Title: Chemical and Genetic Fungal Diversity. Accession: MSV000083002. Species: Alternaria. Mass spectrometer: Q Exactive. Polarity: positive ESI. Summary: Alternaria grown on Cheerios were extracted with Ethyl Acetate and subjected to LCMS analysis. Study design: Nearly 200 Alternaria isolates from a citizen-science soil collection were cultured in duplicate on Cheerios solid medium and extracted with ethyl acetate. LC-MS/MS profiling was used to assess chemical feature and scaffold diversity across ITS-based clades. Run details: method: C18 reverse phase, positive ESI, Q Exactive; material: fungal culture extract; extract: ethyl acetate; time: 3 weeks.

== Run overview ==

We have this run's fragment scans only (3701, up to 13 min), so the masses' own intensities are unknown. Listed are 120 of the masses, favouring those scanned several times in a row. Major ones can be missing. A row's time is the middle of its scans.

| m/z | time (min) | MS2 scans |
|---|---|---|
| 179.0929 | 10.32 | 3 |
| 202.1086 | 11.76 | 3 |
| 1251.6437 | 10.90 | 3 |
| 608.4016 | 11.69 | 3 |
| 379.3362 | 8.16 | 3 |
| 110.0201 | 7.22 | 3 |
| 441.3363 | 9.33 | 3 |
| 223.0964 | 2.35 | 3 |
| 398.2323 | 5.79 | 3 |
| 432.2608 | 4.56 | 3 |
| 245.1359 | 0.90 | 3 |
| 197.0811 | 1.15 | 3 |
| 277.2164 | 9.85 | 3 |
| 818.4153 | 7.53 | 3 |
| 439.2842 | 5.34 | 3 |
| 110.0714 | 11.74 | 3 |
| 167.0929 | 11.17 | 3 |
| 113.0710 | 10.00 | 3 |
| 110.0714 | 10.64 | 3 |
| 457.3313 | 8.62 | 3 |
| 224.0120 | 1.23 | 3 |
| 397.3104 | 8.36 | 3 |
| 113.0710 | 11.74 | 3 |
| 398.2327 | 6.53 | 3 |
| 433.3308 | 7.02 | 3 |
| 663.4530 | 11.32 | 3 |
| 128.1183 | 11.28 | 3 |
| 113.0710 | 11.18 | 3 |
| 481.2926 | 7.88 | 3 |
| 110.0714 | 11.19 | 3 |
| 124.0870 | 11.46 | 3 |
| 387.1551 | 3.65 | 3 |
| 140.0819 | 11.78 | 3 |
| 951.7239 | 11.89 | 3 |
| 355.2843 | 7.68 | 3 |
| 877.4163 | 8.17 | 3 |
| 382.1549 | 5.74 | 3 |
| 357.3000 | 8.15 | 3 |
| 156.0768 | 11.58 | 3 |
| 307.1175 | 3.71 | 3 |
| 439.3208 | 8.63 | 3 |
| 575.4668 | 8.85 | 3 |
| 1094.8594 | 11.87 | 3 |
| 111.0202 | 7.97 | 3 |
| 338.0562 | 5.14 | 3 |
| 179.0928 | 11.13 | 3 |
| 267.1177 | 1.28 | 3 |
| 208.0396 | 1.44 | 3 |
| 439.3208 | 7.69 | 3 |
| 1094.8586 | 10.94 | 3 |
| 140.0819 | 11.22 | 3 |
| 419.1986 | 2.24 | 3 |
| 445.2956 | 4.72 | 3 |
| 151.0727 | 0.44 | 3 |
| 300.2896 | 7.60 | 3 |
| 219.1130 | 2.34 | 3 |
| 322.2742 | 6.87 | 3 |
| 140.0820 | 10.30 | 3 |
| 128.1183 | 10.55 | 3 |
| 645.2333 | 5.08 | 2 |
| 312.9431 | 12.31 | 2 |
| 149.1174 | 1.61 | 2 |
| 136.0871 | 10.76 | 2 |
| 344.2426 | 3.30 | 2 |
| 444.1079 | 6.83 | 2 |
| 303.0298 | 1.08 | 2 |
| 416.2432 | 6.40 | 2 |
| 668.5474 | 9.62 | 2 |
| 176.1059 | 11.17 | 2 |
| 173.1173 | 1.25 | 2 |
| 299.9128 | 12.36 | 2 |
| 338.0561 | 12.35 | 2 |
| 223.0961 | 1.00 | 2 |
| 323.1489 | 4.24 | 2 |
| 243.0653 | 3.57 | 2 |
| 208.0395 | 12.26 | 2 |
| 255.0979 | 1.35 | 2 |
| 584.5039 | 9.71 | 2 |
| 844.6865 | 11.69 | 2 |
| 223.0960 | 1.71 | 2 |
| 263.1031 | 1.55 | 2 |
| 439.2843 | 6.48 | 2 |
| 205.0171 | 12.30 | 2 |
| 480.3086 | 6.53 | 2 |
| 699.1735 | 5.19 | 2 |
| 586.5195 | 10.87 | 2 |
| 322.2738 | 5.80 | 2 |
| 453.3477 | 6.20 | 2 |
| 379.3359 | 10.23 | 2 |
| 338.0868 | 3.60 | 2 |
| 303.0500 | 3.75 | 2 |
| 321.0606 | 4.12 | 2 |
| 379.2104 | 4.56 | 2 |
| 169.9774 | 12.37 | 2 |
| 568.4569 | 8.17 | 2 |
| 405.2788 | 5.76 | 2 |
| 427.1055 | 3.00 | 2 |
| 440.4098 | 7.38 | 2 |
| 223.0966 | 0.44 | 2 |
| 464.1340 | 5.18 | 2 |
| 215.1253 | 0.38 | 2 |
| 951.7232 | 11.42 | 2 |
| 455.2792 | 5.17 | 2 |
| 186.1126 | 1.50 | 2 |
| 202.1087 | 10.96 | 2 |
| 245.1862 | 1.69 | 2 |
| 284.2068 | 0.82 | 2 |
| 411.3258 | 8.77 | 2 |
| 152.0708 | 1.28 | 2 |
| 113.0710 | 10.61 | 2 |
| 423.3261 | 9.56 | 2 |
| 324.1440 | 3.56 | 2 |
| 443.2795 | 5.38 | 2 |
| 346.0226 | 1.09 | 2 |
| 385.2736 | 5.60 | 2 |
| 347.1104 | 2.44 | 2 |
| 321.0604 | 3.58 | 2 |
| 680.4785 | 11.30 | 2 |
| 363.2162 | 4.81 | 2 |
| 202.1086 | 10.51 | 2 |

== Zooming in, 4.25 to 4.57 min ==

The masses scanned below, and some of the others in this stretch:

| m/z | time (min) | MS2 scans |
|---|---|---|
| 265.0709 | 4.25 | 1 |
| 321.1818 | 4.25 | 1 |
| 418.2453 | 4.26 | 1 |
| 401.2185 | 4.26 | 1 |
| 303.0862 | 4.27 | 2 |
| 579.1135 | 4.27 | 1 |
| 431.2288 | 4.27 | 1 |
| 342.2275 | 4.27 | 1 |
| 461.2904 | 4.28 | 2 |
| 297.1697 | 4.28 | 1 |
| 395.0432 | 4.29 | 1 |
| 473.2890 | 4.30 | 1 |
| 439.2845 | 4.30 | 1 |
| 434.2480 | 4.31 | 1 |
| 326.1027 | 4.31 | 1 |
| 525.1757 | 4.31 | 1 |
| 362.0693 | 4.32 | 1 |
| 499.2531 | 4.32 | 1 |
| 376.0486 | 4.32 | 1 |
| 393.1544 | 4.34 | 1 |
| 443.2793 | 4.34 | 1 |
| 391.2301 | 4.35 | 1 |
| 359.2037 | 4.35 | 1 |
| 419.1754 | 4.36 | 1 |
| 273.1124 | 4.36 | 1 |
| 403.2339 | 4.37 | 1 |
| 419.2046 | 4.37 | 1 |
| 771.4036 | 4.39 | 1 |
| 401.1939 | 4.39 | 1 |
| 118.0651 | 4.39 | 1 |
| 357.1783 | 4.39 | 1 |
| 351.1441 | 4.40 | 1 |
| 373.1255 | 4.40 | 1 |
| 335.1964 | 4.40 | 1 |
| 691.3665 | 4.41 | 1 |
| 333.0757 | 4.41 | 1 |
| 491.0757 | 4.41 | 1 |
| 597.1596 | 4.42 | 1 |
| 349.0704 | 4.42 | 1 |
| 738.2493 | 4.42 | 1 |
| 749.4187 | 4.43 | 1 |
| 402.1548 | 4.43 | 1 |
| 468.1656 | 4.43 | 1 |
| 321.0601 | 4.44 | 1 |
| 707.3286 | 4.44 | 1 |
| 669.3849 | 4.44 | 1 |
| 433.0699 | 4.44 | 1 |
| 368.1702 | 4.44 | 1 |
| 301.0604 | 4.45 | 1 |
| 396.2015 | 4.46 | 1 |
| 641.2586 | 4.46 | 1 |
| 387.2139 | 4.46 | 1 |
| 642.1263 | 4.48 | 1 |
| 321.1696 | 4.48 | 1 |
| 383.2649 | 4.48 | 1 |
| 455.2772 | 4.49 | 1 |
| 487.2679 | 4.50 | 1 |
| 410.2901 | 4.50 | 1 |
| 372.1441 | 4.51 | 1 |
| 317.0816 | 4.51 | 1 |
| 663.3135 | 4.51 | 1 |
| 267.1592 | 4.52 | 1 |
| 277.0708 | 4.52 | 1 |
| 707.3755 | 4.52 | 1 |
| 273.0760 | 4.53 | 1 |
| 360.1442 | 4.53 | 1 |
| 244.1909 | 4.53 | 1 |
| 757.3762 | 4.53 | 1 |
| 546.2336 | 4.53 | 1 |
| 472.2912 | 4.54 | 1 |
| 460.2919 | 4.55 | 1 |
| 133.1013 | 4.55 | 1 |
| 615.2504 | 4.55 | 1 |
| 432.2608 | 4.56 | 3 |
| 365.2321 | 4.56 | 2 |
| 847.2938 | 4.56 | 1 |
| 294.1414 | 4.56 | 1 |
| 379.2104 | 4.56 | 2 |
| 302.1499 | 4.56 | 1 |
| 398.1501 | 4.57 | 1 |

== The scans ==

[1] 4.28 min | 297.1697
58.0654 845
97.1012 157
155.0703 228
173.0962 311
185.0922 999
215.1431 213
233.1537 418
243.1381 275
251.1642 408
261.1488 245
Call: Mass differences fit 2 H2O to 261.1488, CH2O2 to 251.1642, 3 H2O to 243.1381, CH2O2 + H2O to 233.1537. Likely formula C16H24O5 ([M+H]+, ion C16H25O5+).

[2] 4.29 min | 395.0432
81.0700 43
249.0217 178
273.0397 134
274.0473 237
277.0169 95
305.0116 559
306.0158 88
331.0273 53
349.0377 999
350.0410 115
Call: Level 4: C17H14O9S | [M+H]+.

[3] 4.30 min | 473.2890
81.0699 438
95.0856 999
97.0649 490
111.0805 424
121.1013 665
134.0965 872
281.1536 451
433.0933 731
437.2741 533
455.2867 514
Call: Low-mass fragments fit 134.0965 C9H12N+, 111.0805 C7H11O+, 97.0649 C6H9O+, 95.0856 C7H11+, 81.0699 C6H9+. No formula scored well. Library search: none.

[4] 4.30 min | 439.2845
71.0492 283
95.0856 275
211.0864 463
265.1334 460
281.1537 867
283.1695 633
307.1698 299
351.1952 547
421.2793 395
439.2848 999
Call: Low-mass fragments fit 95.0856 C7H11+, 71.0492 C4H7O+. No formula scored well. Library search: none.

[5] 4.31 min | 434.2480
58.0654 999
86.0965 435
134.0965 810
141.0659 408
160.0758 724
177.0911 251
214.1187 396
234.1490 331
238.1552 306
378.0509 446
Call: Low-mass fragments fit 141.0659 C6H9N2O2+, 134.0965 C9H12N+, 86.0965 C5H12N+, 58.0654 C3H8N+. Possible markers: 86.0965 (leucine or isoleucine immonium). Ranked ion formulas (unconfirmed): C23H36N3O3S+, score 0.24. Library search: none.

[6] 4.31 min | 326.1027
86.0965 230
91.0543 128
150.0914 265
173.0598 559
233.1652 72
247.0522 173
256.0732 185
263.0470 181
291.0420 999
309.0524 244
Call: Ion formula C18H16NO5+; adduct and structure open. Some main peaks are unassigned, so the spectrum may be mixed.

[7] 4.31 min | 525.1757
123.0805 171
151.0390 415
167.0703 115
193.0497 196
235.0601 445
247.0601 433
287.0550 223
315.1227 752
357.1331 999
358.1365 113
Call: Ion formula C28H29O10+; adduct and structure open.

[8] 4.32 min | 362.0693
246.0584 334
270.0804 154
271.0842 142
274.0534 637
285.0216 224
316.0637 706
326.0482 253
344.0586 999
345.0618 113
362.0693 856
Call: Probably not a sample metabolite as such: iron adduct ion, FeC16H20NO5+.

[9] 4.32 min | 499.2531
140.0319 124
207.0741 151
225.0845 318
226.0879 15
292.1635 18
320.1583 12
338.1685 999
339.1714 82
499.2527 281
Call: Ion formula probably C24H36N4NaO6+.

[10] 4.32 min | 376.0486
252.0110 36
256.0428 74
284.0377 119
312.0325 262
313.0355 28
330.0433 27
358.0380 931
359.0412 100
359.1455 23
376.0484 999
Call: Mass differences fit H2O to 358.0380, CH2O2 + H2O to 312.0325. Likely formula C17H13NO7S ([M+H]+, ion C17H14NO7S+).

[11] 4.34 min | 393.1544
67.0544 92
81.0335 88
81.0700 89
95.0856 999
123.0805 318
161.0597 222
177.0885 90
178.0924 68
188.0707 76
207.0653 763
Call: Likely formula C20H24O8 ([M+H]+, ion C20H25O8+).

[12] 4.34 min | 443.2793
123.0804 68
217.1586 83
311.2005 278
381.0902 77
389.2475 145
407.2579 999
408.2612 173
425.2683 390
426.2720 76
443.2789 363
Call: Ion formula C27H39O5+; adduct and structure open.

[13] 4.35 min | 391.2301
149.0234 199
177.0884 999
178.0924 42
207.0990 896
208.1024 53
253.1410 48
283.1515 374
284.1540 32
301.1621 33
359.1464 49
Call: [M+H]+ of Hexa(methoxymethyl)melamine (C15H30N6O6); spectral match. COCN(COC)c1nc(N(COC)COC)nc(N(COC)COC)n1

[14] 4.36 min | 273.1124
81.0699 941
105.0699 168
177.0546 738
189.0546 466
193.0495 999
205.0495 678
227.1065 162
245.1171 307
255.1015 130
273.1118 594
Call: Ion formula C16H17O4+; adduct and structure open.

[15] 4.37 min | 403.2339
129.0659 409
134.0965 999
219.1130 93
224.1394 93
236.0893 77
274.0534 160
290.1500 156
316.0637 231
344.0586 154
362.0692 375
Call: Likely formula C21H30N4O4 ([M+H]+, ion C21H31N4O4+).

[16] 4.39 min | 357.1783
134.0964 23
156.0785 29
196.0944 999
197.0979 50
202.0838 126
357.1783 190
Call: Likely formula C18H26N2O4 ([M+Na]+, ion C18H26N2NaO4+).
Structure candidates for C18H26N2O4 [M+Na]+, most likely first:
  Simplicilliumtide H, CCC(C)C(NC(C)=O)C(=O)N(C)C(Cc1ccccc1)C(=O)O 0.28
  CC(=O)NC(CC(C)C)C(=O)N(C)C(Cc1ccccc1)C(=O)O (in silico) 0.10
  CC(NC(=O)C(C)(C)C)C(=O)N(C)C(Cc1ccccc1)C(=O)O 0.06
  none of these 0.56

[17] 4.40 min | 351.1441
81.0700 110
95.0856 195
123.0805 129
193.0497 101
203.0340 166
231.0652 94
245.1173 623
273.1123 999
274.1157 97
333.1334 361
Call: Likely formula C18H22O7 ([M+H]+, ion C18H23O7+).

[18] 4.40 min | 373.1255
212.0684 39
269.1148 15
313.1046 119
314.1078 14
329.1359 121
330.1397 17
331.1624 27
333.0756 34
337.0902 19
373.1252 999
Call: Elutes with scan 17, and the two masses fit one molecule, C18H22O7, as [M+H]+ there and [M+Na]+ here. The ion is then C18H22NaO7+.

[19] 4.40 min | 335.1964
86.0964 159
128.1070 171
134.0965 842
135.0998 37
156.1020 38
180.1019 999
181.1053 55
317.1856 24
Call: Comes out with scan 16, and together they fit one molecule, C18H26N2O4, as [M+Na]+ there and [M+H]+ here. That would make the ion C18H27N2O4+.
Structure candidates for C18H26N2O4 [M+H]+, most likely first:
  Simplicilliumtide H, CCC(C)C(NC(C)=O)C(=O)N(C)C(Cc1ccccc1)C(=O)O 0.24
  CC(=O)NC(CC(C)C)C(=O)N(C)C(Cc1ccccc1)C(=O)O (in silico) 0.06
  none of these 0.70

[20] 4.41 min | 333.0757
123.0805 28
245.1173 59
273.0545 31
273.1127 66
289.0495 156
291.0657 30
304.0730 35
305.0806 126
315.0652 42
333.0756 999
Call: Ion formula C20H13O5+; adduct and structure open.
Structure candidates for C20H12O5 [M+H]+, most likely first:
  O=C1CCC(O)=c2c1c(O)cc1c3ccc(O)c4c3-c(ccc4=O)c21 0.07
  1,4,9-trihydroxy-1,2-dihydroperylene-3,10-dione, O=c1ccc2c3c(c4ccc(O)c5c(=O)ccc2c45)C(O)CC(O)=c13 0.05
  none of these 0.88

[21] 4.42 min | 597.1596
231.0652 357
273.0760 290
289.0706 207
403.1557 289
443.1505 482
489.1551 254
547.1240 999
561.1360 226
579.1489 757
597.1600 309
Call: Likely formula C30H28O13 ([M+H]+, ion C30H29O13+).

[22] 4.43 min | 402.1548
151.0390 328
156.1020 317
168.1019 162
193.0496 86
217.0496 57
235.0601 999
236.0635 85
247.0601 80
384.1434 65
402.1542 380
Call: Likely formula C21H23NO7 ([M+H]+, ion C21H24NO7+).

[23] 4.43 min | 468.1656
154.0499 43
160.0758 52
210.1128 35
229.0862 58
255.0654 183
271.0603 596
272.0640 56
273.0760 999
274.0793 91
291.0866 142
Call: Ion formula C25H26NO8+; adduct and structure open.

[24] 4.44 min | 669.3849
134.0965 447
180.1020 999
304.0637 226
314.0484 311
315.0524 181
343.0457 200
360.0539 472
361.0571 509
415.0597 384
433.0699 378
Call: Low-mass fragments fit 134.0965 C9H12N+. No formula scored well. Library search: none.

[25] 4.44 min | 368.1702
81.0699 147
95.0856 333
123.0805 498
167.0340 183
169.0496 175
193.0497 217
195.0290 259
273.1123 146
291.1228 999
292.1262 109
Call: Elutes with scan 17, and the two masses fit one molecule, C18H22O7, as [M+H]+ there and [M+NH4]+ here. So this ion is probably C18H26NO7+.
Structure candidates for C18H22O7 [M+NH4]+, most likely first:
  CC(=O)OC1CCCC(C)OC(=O)Cc2cc(O)cc(O)c2C(=O)C1 (in silico) 0.15
  Alterchromanone A, CC(=O)OC(C)CCCC1CC(=O)c2c(CC(=O)O)cc(O)cc2O1 0.06
  none of these 0.79

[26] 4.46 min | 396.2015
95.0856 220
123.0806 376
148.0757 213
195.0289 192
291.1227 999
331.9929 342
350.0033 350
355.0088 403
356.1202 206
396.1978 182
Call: Ion formula C20H30NO7+; adduct and structure open.

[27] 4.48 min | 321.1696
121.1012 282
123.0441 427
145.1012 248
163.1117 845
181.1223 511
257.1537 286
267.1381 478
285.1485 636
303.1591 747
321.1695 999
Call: Likely formula C18H24O5 ([M+H]+, ion C18H25O5+).
Structure candidates for C18H24O5 [M+H]+, most likely first:
  CC12CCC3C(CCC4(O)C(O)C(=O)C=CC34O)C1CCC2=O 0.04
  Tricycloalternarene L, CC(CCC(=O)O)C1=CCC2(C)OC3=C(CC12)C(=O)CCC3O 0.03
  Tricycloalternarene a, CC(CCC(=O)O)C1=CCC2(C)OC3=C(CC12)C(=O)C(O)CC3 0.03
  none of these 0.90

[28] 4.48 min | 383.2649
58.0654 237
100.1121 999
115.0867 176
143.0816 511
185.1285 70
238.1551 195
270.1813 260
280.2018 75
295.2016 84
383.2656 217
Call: Likely formula C19H34N4O4 ([M+H]+, ion C19H35N4O4+).

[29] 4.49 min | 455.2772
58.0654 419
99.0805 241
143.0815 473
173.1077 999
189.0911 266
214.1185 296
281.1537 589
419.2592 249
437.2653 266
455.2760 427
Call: Low-mass fragments fit 173.1077 C11H13N2+, 143.0815 C6H11N2O2+, 99.0805 C6H11O+, 58.0654 C3H8N+. Ranked ion formulas (unconfirmed): C24H35N6O3+, score 0.21. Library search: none.

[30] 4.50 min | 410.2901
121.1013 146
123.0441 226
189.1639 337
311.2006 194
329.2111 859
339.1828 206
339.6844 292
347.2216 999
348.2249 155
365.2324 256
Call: Likely formula C23H36O5 ([M+NH4]+, ion C23H40NO5+).

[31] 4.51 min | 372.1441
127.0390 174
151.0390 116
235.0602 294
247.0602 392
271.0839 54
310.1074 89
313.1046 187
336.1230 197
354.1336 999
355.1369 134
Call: Likely formula C20H21NO6 ([M+H]+, ion C20H22NO6+).

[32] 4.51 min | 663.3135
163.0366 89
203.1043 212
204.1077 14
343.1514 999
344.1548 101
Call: Appears at about the same time as scan 27, and together they fit one molecule, C18H24O5, as [M+H]+ there and [2M+Na]+ here. The ion is then C36H48NaO10+.

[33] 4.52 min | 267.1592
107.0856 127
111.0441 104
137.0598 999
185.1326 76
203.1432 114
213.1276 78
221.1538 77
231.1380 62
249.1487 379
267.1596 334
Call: Ion formula C15H23O4+; adduct and structure open.

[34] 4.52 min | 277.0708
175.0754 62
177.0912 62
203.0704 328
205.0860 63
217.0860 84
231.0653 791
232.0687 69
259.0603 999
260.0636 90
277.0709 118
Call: Likely formula C14H12O6 ([M+H]+, ion C14H13O6+).

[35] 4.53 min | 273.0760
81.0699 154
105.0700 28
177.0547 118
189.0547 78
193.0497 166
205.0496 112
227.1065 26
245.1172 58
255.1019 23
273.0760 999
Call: Ion formula C15H13O5+; adduct and structure open.

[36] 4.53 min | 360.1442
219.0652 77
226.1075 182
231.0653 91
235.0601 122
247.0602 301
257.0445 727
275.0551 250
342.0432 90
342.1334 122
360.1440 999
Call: Likely formula C19H21NO6 ([M+H]+, ion C19H22NO6+).

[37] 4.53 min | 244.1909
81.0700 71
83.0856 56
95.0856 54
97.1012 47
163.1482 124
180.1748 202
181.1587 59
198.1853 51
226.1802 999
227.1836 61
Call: Likely formula C13H25NO3 ([M+H]+, ion C13H26NO3+).
Structure candidates for C13H25NO3 [M+H]+, most likely first:
  13-amino-13-oxotridecanoic acid, NC(=O)CCCCCCCCCCCC(=O)O (in silico) 0.21
  none of these 0.79

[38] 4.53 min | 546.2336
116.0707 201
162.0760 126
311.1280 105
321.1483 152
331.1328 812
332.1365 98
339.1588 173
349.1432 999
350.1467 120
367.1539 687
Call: Ion formula C28H36NO10+; adduct and structure open.

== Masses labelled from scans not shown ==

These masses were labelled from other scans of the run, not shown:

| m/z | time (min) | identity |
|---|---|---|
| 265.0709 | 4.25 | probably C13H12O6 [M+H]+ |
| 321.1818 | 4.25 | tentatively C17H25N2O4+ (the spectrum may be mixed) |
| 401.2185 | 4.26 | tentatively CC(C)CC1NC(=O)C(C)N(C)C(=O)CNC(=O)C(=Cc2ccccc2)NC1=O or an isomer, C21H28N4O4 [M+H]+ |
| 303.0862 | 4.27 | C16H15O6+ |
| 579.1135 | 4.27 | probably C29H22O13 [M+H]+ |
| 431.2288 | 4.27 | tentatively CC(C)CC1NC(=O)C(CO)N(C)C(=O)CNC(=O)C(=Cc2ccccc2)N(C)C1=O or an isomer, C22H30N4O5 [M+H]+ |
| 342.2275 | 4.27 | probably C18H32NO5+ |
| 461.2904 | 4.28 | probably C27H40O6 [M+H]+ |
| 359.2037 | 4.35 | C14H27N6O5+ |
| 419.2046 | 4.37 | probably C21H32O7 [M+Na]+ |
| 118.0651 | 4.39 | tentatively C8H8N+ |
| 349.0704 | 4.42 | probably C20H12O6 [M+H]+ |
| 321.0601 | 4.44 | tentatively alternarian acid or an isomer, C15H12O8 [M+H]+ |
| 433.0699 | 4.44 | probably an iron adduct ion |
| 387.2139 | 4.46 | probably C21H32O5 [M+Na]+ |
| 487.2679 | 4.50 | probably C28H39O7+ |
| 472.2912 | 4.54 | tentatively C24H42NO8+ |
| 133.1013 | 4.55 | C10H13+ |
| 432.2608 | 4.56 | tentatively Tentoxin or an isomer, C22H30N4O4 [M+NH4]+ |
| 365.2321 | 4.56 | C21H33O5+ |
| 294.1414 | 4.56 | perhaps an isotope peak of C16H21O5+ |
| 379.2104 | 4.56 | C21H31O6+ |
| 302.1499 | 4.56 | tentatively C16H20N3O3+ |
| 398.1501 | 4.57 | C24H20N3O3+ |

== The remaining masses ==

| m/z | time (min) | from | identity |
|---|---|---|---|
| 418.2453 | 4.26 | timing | probably [M+NH4]+ of the molecule that gives 401.2185 (C21H28N4O4) |
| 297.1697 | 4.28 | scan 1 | probably C16H24O5 [M+H]+ |
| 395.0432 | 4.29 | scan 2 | probably C17H14O9S [M+H]+ |
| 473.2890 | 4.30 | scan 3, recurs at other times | unassigned (perhaps background, or a peak's tail) |
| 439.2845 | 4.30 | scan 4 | unassigned |
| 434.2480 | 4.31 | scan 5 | unassigned |
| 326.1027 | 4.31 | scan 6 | probably C18H16NO5+ (the spectrum may be mixed) |
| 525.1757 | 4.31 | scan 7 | C28H29O10+ |
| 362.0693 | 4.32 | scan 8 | probably an iron adduct ion |
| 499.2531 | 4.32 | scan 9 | tentatively C24H36N4NaO6+ |
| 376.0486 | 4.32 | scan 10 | probably C17H13NO7S [M+H]+ |
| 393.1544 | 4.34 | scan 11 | probably C20H24O8 [M+H]+ |
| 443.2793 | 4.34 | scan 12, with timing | probably [M+H-H2O]+ of the molecule that gives 461.2904 (C27H40O6) |
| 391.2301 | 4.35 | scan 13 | putatively Hexa(methoxymethyl)melamine, C15H30N6O6 [M+H]+, usually a lab contaminant |
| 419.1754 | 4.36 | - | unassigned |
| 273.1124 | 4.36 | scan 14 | C16H17O4+ |
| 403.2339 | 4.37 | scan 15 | probably C21H30N4O4 [M+H]+ |
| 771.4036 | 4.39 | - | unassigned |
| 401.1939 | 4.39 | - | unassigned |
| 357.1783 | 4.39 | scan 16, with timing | probably [M+Na]+ of the molecule that gives 335.1964 (C18H26N2O4) |
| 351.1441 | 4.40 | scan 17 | probably C18H22O7 [M+H]+ |
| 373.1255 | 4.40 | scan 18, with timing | probably [M+Na]+ of the molecule that gives 351.1441 (C18H22O7) |
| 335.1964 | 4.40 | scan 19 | probably C18H26N2O4 [M+H]+ |
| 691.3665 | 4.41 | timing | probably [2M+Na]+ of the molecule that gives 335.1964 (C18H26N2O4) |
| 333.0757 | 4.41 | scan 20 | C20H13O5+ |
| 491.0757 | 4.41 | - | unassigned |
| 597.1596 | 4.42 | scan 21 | probably C30H28O13 [M+H]+ |
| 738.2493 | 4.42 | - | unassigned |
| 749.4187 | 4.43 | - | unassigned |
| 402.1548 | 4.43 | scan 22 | probably C21H23NO7 [M+H]+ |
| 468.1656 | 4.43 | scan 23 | C25H26NO8+ |
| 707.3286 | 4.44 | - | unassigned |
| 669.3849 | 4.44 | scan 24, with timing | probably [2M+H]+ of the molecule that gives 335.1964 (C18H26N2O4) |
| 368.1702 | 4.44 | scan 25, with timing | probably [M+NH4]+ of the molecule that gives 351.1441 (C18H22O7) |
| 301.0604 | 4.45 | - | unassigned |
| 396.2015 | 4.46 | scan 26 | C20H30NO7+ |
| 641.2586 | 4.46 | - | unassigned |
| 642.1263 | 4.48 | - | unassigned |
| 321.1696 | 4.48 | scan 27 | probably C18H24O5 [M+H]+ |
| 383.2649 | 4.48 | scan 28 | probably C19H34N4O4 [M+H]+ |
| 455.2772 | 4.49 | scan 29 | unassigned |
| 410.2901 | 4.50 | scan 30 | probably C23H36O5 [M+NH4]+ |
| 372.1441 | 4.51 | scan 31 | probably C20H21NO6 [M+H]+ |
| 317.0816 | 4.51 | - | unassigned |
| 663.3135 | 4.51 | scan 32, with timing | probably [2M+Na]+ of the molecule that gives 321.1696 (C18H24O5) |
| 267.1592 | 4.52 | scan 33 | C15H23O4+ |
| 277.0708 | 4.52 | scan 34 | probably C14H12O6 [M+H]+ |
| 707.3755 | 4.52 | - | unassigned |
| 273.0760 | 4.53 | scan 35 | C15H13O5+ |
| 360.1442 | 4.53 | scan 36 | probably C19H21NO6 [M+H]+ |
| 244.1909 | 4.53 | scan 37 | probably C13H25NO3 [M+H]+ |
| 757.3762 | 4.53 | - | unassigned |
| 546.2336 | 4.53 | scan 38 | C28H36NO10+ |
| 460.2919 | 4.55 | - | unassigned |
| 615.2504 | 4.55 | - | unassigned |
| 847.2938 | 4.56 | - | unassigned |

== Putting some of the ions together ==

- At 4.26 min, 2 masses probably come from one molecule, tentatively CC(C)CC1NC(=O)C(C)N(C)C(=O)CNC(=O)C(=Cc2ccccc2)NC1=O or an isomer (C21H28N4O4): 401.2185 [M+H]+ and 418.2453 [M+NH4]+.
- At 4.28 min, 2 masses probably come from one molecule, C27H40O6: 461.2904 [M+H]+ and 443.2793 [M+H-H2O]+.
- At 4.40 min, 3 masses probably come from one molecule, C18H22O7: 351.1441 [M+H]+, 373.1255 [M+Na]+ and 368.1702 [M+NH4]+.
- At 4.40 min, 4 masses probably come from one molecule, C18H26N2O4: 335.1964 [M+H]+, 357.1783 [M+Na]+, 669.3849 [2M+H]+ and 691.3665 [2M+Na]+.
- At 4.48 min, 2 masses probably come from one molecule, C18H24O5: 321.1696 [M+H]+ and 663.3135 [2M+Na]+.